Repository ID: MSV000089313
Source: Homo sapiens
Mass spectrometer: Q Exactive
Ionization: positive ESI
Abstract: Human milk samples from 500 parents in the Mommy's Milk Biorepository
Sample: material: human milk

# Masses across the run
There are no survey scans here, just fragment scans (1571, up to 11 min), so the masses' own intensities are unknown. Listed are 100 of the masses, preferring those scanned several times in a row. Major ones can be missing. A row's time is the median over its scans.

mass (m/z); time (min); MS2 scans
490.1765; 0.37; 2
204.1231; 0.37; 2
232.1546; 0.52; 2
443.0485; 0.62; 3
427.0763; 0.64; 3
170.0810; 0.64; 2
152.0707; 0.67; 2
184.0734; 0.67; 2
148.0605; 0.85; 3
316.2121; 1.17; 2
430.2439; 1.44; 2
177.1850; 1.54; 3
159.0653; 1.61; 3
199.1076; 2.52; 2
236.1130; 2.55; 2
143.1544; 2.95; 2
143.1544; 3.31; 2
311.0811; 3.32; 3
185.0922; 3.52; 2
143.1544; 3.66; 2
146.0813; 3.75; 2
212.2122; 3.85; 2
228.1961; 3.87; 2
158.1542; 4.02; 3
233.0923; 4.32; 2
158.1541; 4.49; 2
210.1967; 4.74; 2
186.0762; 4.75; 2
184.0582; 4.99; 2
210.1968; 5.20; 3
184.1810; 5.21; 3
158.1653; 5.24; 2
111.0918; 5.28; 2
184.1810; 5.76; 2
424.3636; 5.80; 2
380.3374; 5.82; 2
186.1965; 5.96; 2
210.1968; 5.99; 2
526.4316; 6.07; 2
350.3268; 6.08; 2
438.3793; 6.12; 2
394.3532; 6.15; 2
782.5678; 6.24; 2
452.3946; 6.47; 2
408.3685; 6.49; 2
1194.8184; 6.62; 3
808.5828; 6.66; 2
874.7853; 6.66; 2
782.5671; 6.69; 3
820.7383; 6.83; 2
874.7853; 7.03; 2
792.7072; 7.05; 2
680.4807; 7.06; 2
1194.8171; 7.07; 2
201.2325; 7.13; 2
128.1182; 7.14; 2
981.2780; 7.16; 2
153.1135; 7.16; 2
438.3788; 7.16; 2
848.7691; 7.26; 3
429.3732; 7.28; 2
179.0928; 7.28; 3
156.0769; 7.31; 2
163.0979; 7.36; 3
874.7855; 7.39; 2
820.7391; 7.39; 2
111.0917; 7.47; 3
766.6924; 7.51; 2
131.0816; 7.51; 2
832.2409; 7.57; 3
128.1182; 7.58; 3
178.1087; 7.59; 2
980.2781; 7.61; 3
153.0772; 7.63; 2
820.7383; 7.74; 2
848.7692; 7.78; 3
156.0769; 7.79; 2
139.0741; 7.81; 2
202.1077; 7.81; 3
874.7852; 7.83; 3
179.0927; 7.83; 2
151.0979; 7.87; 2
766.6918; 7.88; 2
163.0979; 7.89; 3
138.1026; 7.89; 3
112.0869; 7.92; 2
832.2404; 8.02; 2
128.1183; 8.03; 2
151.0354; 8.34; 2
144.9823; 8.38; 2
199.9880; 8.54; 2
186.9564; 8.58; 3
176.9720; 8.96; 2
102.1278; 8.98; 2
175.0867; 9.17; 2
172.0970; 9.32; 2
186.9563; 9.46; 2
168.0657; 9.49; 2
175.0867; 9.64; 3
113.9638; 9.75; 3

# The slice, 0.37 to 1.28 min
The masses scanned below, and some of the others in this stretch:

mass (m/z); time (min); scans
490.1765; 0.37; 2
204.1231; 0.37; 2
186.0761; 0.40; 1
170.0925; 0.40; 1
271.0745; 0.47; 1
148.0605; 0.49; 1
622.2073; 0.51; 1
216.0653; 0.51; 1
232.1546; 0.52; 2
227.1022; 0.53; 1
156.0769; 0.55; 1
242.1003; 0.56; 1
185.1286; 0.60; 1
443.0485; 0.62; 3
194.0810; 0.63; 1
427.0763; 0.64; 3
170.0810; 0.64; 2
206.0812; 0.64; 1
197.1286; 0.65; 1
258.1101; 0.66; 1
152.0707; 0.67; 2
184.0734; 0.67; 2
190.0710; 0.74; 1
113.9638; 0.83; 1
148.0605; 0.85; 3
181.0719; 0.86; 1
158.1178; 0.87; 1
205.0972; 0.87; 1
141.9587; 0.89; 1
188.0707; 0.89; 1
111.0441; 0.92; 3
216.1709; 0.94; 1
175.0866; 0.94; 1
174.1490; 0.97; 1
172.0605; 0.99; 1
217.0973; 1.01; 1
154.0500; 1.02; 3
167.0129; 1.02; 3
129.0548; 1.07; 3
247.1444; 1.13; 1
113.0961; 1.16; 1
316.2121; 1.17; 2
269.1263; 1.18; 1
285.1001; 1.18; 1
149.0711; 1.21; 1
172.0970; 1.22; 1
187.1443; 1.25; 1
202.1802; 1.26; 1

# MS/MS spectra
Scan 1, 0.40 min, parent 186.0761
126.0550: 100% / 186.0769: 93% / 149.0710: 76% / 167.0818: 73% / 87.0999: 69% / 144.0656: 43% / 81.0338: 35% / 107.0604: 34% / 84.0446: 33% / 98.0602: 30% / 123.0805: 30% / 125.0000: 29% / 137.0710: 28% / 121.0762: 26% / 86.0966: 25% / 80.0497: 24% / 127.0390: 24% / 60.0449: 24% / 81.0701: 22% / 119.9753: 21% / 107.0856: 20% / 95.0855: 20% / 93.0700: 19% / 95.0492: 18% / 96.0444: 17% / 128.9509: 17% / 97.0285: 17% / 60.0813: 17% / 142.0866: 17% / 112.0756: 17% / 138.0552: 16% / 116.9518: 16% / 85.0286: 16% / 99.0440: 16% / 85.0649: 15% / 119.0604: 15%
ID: Composition C8H12NO4+; not identified further. (p = 0.99).
Fragment ions: m/z 60.0449 C2H6NO+; m/z 80.0497 C5H6N+; m/z 81.0338 C5H5O+; m/z 81.0701 C6H9+; m/z 84.0446 C4H6NO+; m/z 85.0286 C4H5O2+; m/z 85.0649 C5H9O+; m/z 86.0966 C5H12N+; m/z 93.0700 C7H9+; m/z 95.0492 C6H7O+; m/z 95.0855 C7H11+; m/z 96.0444 C5H6NO+; m/z 97.0285 C5H5O2+; m/z 98.0602 C5H8NO+; m/z 99.0440 C5H7O2+; m/z 112.0756 C6H10NO+; m/z 126.0550 C6H8NO2+; m/z 127.0390 C6H7O3+; m/z 138.0552 C7H8NO2+; m/z 142.0866 C7H12NO2+; m/z 144.0656 C6H10NO3+; m/z 186.0769 precursor

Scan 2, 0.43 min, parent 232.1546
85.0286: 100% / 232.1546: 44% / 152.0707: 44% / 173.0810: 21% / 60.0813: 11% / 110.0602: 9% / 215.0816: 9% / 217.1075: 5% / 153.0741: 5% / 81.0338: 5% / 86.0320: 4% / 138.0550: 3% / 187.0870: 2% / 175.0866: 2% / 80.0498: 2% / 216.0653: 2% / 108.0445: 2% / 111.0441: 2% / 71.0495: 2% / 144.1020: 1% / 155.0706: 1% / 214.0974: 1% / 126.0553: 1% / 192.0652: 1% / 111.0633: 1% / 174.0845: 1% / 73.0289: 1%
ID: Fragments are those of a acylcarnitine. Mass fits CAR 4:0, C11H21NO4, as [M+H]+.
Fragment ions: m/z 60.0813 C3H10N+; m/z 81.0338 C5H5O+; m/z 85.0286 C4H5O2+; m/z 110.0602 C6H8NO+; m/z 152.0707 C8H10NO2+; m/z 173.0810 C8H13O4+; m/z 232.1546 precursor

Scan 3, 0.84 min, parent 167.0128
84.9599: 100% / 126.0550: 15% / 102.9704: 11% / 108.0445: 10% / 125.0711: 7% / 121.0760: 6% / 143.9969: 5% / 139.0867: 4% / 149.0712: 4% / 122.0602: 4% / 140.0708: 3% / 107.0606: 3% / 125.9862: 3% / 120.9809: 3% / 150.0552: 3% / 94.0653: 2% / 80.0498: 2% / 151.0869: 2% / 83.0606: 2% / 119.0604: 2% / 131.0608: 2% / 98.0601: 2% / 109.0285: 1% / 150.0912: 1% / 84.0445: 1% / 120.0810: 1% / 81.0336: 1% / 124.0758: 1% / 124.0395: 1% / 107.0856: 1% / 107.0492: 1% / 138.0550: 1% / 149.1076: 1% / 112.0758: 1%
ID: Likely calcium adduct ion: CaC5H7N2O2+. (p = 0.65)

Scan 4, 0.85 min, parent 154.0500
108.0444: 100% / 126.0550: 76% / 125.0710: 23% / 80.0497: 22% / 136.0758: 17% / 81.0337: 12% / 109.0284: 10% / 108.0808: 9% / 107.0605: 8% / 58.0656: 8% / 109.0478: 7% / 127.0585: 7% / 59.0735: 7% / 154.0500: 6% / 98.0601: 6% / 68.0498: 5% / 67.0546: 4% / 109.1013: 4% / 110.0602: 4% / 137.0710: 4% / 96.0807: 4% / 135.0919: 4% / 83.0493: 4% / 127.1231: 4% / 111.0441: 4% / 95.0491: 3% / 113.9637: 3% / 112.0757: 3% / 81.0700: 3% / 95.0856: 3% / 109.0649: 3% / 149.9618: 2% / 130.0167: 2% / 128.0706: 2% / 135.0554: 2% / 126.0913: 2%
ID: Likely formula C7H7NO3 ([M+H]+, ion C7H8NO3+). (p = 0.81).
Fragment ions: m/z 67.0546 C5H7+; m/z 68.0498 C4H6N+; m/z 80.0497 C5H6N+; m/z 81.0337 C5H5O+; m/z 98.0601 C5H8NO+; m/z 108.0444 C6H6NO+; m/z 109.0284 C6H5O2+; m/z 126.0550 C6H8NO2+; m/z 154.0500 precursor

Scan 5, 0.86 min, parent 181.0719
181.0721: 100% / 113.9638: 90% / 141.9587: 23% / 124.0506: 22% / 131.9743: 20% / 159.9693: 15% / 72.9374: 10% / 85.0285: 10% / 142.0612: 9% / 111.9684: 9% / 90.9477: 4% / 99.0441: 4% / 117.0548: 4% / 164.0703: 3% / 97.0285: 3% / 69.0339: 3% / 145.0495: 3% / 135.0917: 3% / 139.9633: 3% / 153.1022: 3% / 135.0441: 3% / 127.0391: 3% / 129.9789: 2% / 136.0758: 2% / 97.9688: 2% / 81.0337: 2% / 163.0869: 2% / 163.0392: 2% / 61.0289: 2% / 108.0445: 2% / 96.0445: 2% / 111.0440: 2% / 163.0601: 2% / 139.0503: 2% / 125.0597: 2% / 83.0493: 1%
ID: Composition C7H9N4O2+; not identified further. Some main peaks are unassigned, so the spectrum may be mixed.

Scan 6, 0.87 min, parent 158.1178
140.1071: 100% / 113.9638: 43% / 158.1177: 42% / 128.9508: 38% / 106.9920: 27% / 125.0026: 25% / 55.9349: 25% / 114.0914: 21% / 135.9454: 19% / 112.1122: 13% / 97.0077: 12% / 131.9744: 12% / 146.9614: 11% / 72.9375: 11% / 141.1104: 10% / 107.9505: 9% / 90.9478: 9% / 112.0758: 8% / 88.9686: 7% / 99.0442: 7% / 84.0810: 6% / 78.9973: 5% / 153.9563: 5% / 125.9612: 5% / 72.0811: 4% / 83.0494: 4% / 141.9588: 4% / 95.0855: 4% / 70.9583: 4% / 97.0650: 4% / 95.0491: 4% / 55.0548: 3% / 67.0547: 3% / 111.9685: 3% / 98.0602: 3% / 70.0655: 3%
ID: Composition C8H16NO2+; not identified further. Some main peaks are unassigned, so the spectrum may be mixed.

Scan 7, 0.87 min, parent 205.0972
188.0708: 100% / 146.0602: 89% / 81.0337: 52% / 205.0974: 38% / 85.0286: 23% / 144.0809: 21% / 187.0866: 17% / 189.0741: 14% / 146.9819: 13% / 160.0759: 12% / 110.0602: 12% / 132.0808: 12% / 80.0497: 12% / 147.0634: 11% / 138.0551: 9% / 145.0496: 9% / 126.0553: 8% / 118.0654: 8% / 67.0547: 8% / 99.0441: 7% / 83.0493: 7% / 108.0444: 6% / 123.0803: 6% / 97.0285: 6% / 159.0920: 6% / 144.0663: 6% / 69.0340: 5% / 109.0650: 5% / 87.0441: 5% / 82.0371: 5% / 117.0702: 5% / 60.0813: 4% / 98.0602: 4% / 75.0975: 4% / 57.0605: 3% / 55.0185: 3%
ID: [M+H]+ of C11H12N2O2; best candidate, uncertain: Tryptophan, NC(Cc1c[nH]c2ccccc12)C(=O)O. (p = 0.67).
Chance of each structure for C11H12N2O2 [M+H]+: Tryptophan, NC(Cc1c[nH]c2ccccc12)C(=O)O (0.67); none of these (0.33)
Fragment ions: m/z 67.0547 C5H7+; m/z 69.0340 C4H5O+; m/z 80.0497 C5H6N+; m/z 81.0337 C5H5O+; m/z 83.0493 C5H7O+; m/z 85.0286 C4H5O2+; m/z 87.0441 C4H7O2+; m/z 97.0285 C5H5O2+; m/z 99.0441 C5H7O2+; m/z 108.0444 C6H6NO+; m/z 109.0650 C7H9O+; m/z 110.0602 C6H8NO+; m/z 117.0702 C9H9+; m/z 118.0654 C8H8N+; m/z 123.0803 C8H11O+; m/z 126.0553 C6H8NO2+; m/z 132.0808 C9H10N+; m/z 138.0551 C7H8NO2+; m/z 144.0809 C10H10N+; m/z 146.0602 C9H8NO+; m/z 159.0920 C10H11N2+; m/z 160.0759 C10H10NO+; m/z 187.0866 C11H11N2O+; m/z 188.0708 C11H10NO2+; m/z 205.0974 precursor

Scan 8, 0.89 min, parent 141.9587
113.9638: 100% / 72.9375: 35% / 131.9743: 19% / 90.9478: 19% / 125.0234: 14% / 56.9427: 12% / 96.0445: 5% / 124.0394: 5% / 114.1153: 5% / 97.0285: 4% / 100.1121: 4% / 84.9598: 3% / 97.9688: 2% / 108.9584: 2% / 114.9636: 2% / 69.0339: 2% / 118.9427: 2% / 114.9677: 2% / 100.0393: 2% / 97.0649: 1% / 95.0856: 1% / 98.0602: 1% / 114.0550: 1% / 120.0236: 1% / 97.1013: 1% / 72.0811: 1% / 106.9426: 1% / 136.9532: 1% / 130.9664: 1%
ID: Likely inorganic or metal-containing ion. (p = 0.80)

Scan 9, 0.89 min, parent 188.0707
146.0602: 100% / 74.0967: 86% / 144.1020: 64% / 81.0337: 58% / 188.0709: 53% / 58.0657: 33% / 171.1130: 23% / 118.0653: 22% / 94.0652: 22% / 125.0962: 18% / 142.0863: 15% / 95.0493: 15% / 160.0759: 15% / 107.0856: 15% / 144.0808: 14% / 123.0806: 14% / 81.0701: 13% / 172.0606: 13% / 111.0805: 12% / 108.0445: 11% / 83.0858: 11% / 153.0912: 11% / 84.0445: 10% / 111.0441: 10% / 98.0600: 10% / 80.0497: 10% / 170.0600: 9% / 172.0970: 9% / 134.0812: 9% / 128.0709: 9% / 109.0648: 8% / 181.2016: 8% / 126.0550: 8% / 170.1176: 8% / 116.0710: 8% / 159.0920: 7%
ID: Elutes with scan 7, and the two masses fit one molecule, C11H12N2O2, as [M+H]+ there and [M+H-NH3]+ here. The ion is then C11H10NO2+.

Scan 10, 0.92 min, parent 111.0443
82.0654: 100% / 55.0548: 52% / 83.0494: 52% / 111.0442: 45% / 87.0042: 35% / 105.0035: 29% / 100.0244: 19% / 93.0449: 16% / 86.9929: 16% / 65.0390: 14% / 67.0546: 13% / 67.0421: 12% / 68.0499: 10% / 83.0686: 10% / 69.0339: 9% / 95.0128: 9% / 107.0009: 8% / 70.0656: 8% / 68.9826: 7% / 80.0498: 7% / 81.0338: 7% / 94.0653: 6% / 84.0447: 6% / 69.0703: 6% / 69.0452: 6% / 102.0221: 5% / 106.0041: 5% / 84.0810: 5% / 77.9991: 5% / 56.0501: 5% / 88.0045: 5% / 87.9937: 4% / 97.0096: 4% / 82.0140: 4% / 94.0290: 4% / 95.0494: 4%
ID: Likely formula C6H6O2 ([M+H]+, ion C6H7O2+).

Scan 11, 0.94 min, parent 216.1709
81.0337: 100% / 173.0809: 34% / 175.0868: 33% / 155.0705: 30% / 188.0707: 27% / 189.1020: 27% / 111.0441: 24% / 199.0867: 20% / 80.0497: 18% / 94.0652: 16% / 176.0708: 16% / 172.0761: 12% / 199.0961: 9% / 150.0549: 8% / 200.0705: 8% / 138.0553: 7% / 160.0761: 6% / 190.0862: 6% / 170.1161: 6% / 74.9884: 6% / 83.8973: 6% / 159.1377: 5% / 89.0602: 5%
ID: Composition C10H22N3O2+; not identified further. A better scan would help confirm this.

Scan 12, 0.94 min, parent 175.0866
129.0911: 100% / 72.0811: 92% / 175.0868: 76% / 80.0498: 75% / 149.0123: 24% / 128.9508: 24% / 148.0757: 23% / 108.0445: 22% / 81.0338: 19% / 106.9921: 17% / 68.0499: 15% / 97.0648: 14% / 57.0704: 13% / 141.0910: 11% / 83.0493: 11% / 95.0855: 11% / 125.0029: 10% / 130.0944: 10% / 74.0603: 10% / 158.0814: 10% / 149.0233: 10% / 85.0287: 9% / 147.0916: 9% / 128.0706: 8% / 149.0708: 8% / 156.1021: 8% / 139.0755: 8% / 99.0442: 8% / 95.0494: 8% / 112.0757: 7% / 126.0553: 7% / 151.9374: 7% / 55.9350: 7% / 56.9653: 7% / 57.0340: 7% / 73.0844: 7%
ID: Tentative composition C10H11N2O+.

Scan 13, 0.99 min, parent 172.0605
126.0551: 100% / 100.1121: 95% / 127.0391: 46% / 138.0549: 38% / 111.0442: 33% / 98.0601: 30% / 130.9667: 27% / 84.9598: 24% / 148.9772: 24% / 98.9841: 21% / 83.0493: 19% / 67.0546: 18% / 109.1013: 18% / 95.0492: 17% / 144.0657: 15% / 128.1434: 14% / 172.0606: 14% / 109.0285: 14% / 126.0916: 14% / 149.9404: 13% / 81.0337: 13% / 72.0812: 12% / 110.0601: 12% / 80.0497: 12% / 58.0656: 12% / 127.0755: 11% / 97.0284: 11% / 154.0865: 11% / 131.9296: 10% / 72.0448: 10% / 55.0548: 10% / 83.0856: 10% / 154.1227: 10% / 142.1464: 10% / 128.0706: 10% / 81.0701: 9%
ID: Likely formula C7H9NO4 ([M+H]+, ion C7H10NO4+). A better scan would help confirm this. (p = 0.73).
Fragment ions: m/z 55.0548 C4H7+; m/z 58.0656 C3H8N+; m/z 67.0546 C5H7+; m/z 72.0448 C3H6NO+; m/z 72.0812 C4H10N+; m/z 80.0497 C5H6N+; m/z 81.0337 C5H5O+; m/z 81.0701 C6H9+; m/z 83.0493 C5H7O+; m/z 95.0492 C6H7O+; m/z 97.0284 C5H5O2+; m/z 98.0601 C5H8NO+; m/z 109.0285 C6H5O2+; m/z 110.0601 C6H8NO+; m/z 111.0442 C6H7O2+; m/z 126.0551 C6H8NO2+; m/z 127.0391 C6H7O3+; m/z 128.0706 C6H10NO2+; m/z 144.0657 C6H10NO3+; m/z 172.0606 precursor

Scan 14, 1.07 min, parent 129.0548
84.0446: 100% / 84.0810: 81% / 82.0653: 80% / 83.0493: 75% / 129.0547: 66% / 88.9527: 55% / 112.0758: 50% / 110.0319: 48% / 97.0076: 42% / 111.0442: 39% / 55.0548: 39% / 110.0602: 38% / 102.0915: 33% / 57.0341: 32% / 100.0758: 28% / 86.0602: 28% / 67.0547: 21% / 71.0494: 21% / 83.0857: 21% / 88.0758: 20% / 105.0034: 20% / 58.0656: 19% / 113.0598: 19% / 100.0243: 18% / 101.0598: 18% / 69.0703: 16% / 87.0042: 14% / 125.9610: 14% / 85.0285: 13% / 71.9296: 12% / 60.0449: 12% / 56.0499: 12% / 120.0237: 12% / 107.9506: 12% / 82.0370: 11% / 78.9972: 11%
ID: Neutral losses: H2O to 111.0442, CO to 101.0598, CH2O2 to 83.0493, C2H2O3 to 55.0548. Small ions: 113.0598 C6H9O2+, 111.0442 C6H7O2+, 101.0598 C5H9O2+, 85.0285 C4H5O2+, 84.0446 C4H6NO+, 83.0493 C5H7O+, 71.0494 C4H7O+, 69.0703 C5H9+, 67.0547 C5H7+, 60.0449 C2H6NO+, 56.0499 C3H6N+. Commonly read as 84.0446 (glutamate or glutamine fragment), though other structures fit.

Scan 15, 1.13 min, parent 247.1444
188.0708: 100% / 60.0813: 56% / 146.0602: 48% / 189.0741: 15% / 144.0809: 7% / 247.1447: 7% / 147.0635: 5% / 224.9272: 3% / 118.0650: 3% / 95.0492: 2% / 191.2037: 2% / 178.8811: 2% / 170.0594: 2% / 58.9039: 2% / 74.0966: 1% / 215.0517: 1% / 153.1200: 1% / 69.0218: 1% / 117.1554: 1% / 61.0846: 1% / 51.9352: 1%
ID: Hypaphorine, C14H18N2O2, [M+H]+, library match (level 2). SMILES C[N+](C)(C)C(Cc1c[nH]c2ccccc12)C(=O)[O-] Regioisomers cannot be ruled out by MS2. Belongs to Carboxylic acids and derivatives.
Fragment ions: m/z 60.0813 C3H10N+ protonated trimethylamine; m/z 118.0650 C8H8N+ (*c1c[nH]c2ccccc12); m/z 144.0809 C10H10N+; m/z 146.0602 C9H8NO+; m/z 170.0594 C11H8NO+; m/z 188.0708 C11H10NO2+; m/z 247.1447 precursor

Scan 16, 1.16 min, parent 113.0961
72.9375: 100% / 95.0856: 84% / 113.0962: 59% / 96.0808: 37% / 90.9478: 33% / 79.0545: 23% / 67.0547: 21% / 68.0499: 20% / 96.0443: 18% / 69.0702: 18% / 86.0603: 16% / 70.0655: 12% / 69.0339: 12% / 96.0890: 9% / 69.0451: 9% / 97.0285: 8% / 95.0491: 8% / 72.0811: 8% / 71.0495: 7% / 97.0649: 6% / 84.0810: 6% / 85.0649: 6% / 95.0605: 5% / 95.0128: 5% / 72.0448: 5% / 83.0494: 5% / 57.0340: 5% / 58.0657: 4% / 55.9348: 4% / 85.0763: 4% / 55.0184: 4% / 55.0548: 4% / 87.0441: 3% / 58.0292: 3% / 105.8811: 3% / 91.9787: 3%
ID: Neutral losses: H2O to 95.0856, C2H6O to 67.0547. Small ions: 97.0649 C6H9O+, 95.0856 C7H11+, 85.0649 C5H9O+, 84.0810 C5H10N+, 83.0494 C5H7O+, 72.0811 C4H10N+, 71.0495 C4H7O+, 70.0655 C4H8N+, 69.0702 C5H9+, 69.0451 C3H5N2+, 69.0339 C4H5O+, 68.0499 C4H6N+, 67.0547 C5H7+.

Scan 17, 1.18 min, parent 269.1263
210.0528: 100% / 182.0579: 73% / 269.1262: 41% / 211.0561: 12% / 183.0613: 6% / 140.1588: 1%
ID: Appears at about the same time as scan 15, and the two masses fit one molecule, C14H18N2O2, as [M+H]+ there and [M+Na]+ here. Likely Hypaphorine, C[N+](C)(C)C(Cc1c[nH]c2ccccc12)C(=O)O (C14H18N2O2, [M+Na]+). (p = 0.81).
Chance of each structure: Hypaphorine, C[N+](C)(C)C(Cc1c[nH]c2ccccc12)C(=O)O as [M+Na]+ (0.81); 3-(1H-indol-3-yl)-2-(propylamino)propanoic acid, CCCNC(Cc1c[nH]c2ccccc12)C(=O)O as [M+Na]+ (0.07); none of these (0.12)
Fragment ions: m/z 182.0579 C10H9NNaO+; m/z 210.0528 C11H9NNaO2+; m/z 269.1262 precursor

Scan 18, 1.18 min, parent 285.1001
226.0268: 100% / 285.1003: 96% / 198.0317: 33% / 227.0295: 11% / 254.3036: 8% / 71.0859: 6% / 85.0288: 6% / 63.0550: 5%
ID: Appears at about the same time as scan 15, and the two masses fit one molecule, C14H18N2O2, as [M+H]+ there and [M+K]+ here. So this ion is probably C14H18KN2O2+.
Fragment ions: m/z 71.0859 C5H11+; m/z 85.0288 C4H5O2+; m/z 198.0317 C10H9KNO+; m/z 226.0268 C11H9KNO2+; m/z 285.1003 precursor

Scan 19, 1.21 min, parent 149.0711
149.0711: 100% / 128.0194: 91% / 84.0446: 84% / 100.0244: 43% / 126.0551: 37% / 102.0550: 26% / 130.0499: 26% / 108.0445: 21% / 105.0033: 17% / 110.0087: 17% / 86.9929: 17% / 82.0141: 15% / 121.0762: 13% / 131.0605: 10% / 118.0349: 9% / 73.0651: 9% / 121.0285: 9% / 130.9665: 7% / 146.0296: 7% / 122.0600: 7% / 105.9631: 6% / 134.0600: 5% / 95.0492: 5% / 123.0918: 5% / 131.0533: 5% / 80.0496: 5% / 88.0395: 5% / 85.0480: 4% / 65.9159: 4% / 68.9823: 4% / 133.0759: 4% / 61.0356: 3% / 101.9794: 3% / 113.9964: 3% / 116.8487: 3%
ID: Composition C8H9N2O+; not identified further. A better scan would help confirm this. Some main peaks are unassigned, so the spectrum may be mixed.

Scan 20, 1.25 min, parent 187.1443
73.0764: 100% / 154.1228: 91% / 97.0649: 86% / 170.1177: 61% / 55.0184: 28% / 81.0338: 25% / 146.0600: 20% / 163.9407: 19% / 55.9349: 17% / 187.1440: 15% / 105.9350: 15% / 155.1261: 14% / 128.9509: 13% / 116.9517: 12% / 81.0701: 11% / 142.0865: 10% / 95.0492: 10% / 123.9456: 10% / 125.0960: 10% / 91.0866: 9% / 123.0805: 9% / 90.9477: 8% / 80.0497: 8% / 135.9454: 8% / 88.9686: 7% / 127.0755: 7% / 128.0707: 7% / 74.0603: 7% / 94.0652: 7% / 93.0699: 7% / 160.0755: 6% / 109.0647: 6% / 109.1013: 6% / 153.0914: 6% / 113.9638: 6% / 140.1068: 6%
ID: Composition C9H19N2O2+; not identified further. (p = 0.99).
Fragment ions: m/z 55.0184 C3H3O+; m/z 73.0764 C3H9N2+; m/z 74.0603 C3H8NO+; m/z 80.0497 C5H6N+; m/z 81.0338 C5H5O+; m/z 81.0701 C6H9+; m/z 91.0866 C3H11N2O+; m/z 93.0699 C7H9+; m/z 94.0652 C6H8N+; m/z 95.0492 C6H7O+; m/z 97.0649 C6H9O+; m/z 109.0647 C7H9O+; m/z 109.1013 C8H13+; m/z 123.0805 C8H11O+; m/z 125.0960 C8H13O+; m/z 127.0755 C7H11O2+; m/z 128.0707 C6H10NO2+; m/z 140.1068 C8H14NO+; m/z 142.0865 C7H12NO2+; m/z 170.1177 C9H16NO2+; m/z 187.1440 precursor

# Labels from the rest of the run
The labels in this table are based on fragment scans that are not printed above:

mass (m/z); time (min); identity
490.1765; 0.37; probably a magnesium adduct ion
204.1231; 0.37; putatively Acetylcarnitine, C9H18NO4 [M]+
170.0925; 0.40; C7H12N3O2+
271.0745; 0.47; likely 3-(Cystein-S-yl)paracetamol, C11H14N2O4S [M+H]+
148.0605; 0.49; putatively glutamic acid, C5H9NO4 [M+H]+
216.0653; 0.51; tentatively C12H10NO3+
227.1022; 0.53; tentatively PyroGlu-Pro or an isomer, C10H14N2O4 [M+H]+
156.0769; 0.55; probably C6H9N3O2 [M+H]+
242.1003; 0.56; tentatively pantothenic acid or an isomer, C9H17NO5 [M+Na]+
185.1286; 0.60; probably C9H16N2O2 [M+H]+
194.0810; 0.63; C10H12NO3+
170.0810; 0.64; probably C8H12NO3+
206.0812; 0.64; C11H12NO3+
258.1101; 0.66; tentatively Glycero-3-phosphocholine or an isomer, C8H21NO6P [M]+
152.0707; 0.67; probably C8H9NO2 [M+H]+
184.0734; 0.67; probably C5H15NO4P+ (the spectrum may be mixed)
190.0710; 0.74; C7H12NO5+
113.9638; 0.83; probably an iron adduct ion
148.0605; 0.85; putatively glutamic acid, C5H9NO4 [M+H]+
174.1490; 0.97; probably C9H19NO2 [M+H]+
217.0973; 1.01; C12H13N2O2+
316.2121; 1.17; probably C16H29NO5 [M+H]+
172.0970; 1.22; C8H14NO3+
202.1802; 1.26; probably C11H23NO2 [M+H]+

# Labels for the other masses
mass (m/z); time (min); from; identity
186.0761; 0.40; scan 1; C8H12NO4+
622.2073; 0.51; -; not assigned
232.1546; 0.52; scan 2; CAR 4:0, C11H21NO4 [M+H]+
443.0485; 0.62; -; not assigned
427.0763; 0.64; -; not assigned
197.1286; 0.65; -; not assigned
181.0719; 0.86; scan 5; probably C7H9N4O2+ (the spectrum may be mixed)
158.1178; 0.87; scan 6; probably C8H16NO2+ (the spectrum may be mixed)
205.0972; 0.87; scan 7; tentatively Tryptophan, C11H12N2O2 [M+H]+
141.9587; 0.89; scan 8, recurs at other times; probably an inorganic or metal-containing ion (perhaps background, or a peak's tail)
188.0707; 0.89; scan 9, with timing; probably [M+H-NH3]+ of the molecule that gives 205.0972 (tentatively Tryptophan)
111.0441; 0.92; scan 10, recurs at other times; probably C6H6O2 [M+H]+ (perhaps background, or a peak's tail)
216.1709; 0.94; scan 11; probably C10H22N3O2+
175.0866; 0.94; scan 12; tentatively C10H11N2O+
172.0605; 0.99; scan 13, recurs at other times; probably C7H9NO4 [M+H]+ (perhaps background, or a peak's tail)
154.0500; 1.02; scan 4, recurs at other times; probably C7H7NO3 [M+H]+ (perhaps background, or a peak's tail)
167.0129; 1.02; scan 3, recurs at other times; probably a calcium adduct ion (perhaps background, or a peak's tail)
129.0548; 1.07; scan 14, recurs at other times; not assigned (perhaps background, or a peak's tail)
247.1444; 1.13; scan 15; putatively Hypaphorine, C14H18N2O2 [M+H]+
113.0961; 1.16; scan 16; not assigned
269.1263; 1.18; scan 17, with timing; probably [M+Na]+ of the molecule that gives 247.1444 (putatively Hypaphorine)
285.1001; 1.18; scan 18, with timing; probably [M+K]+ of the molecule that gives 247.1444 (putatively Hypaphorine)
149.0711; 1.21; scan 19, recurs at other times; probably C8H9N2O+ (the spectrum may be mixed) (perhaps background, or a peak's tail)
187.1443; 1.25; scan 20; C9H19N2O2+

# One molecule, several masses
- At 0.87 min, 2 masses probably come from one molecule, tentatively Tryptophan (C11H12N2O2): 205.0972 [M+H]+ and 188.0707 [M+H-NH3]+.
- At 1.13 min, 3 masses probably come from one molecule, putatively Hypaphorine (C14H18N2O2): 247.1444 [M+H]+, 269.1263 [M+Na]+ and 285.1001 [M+K]+.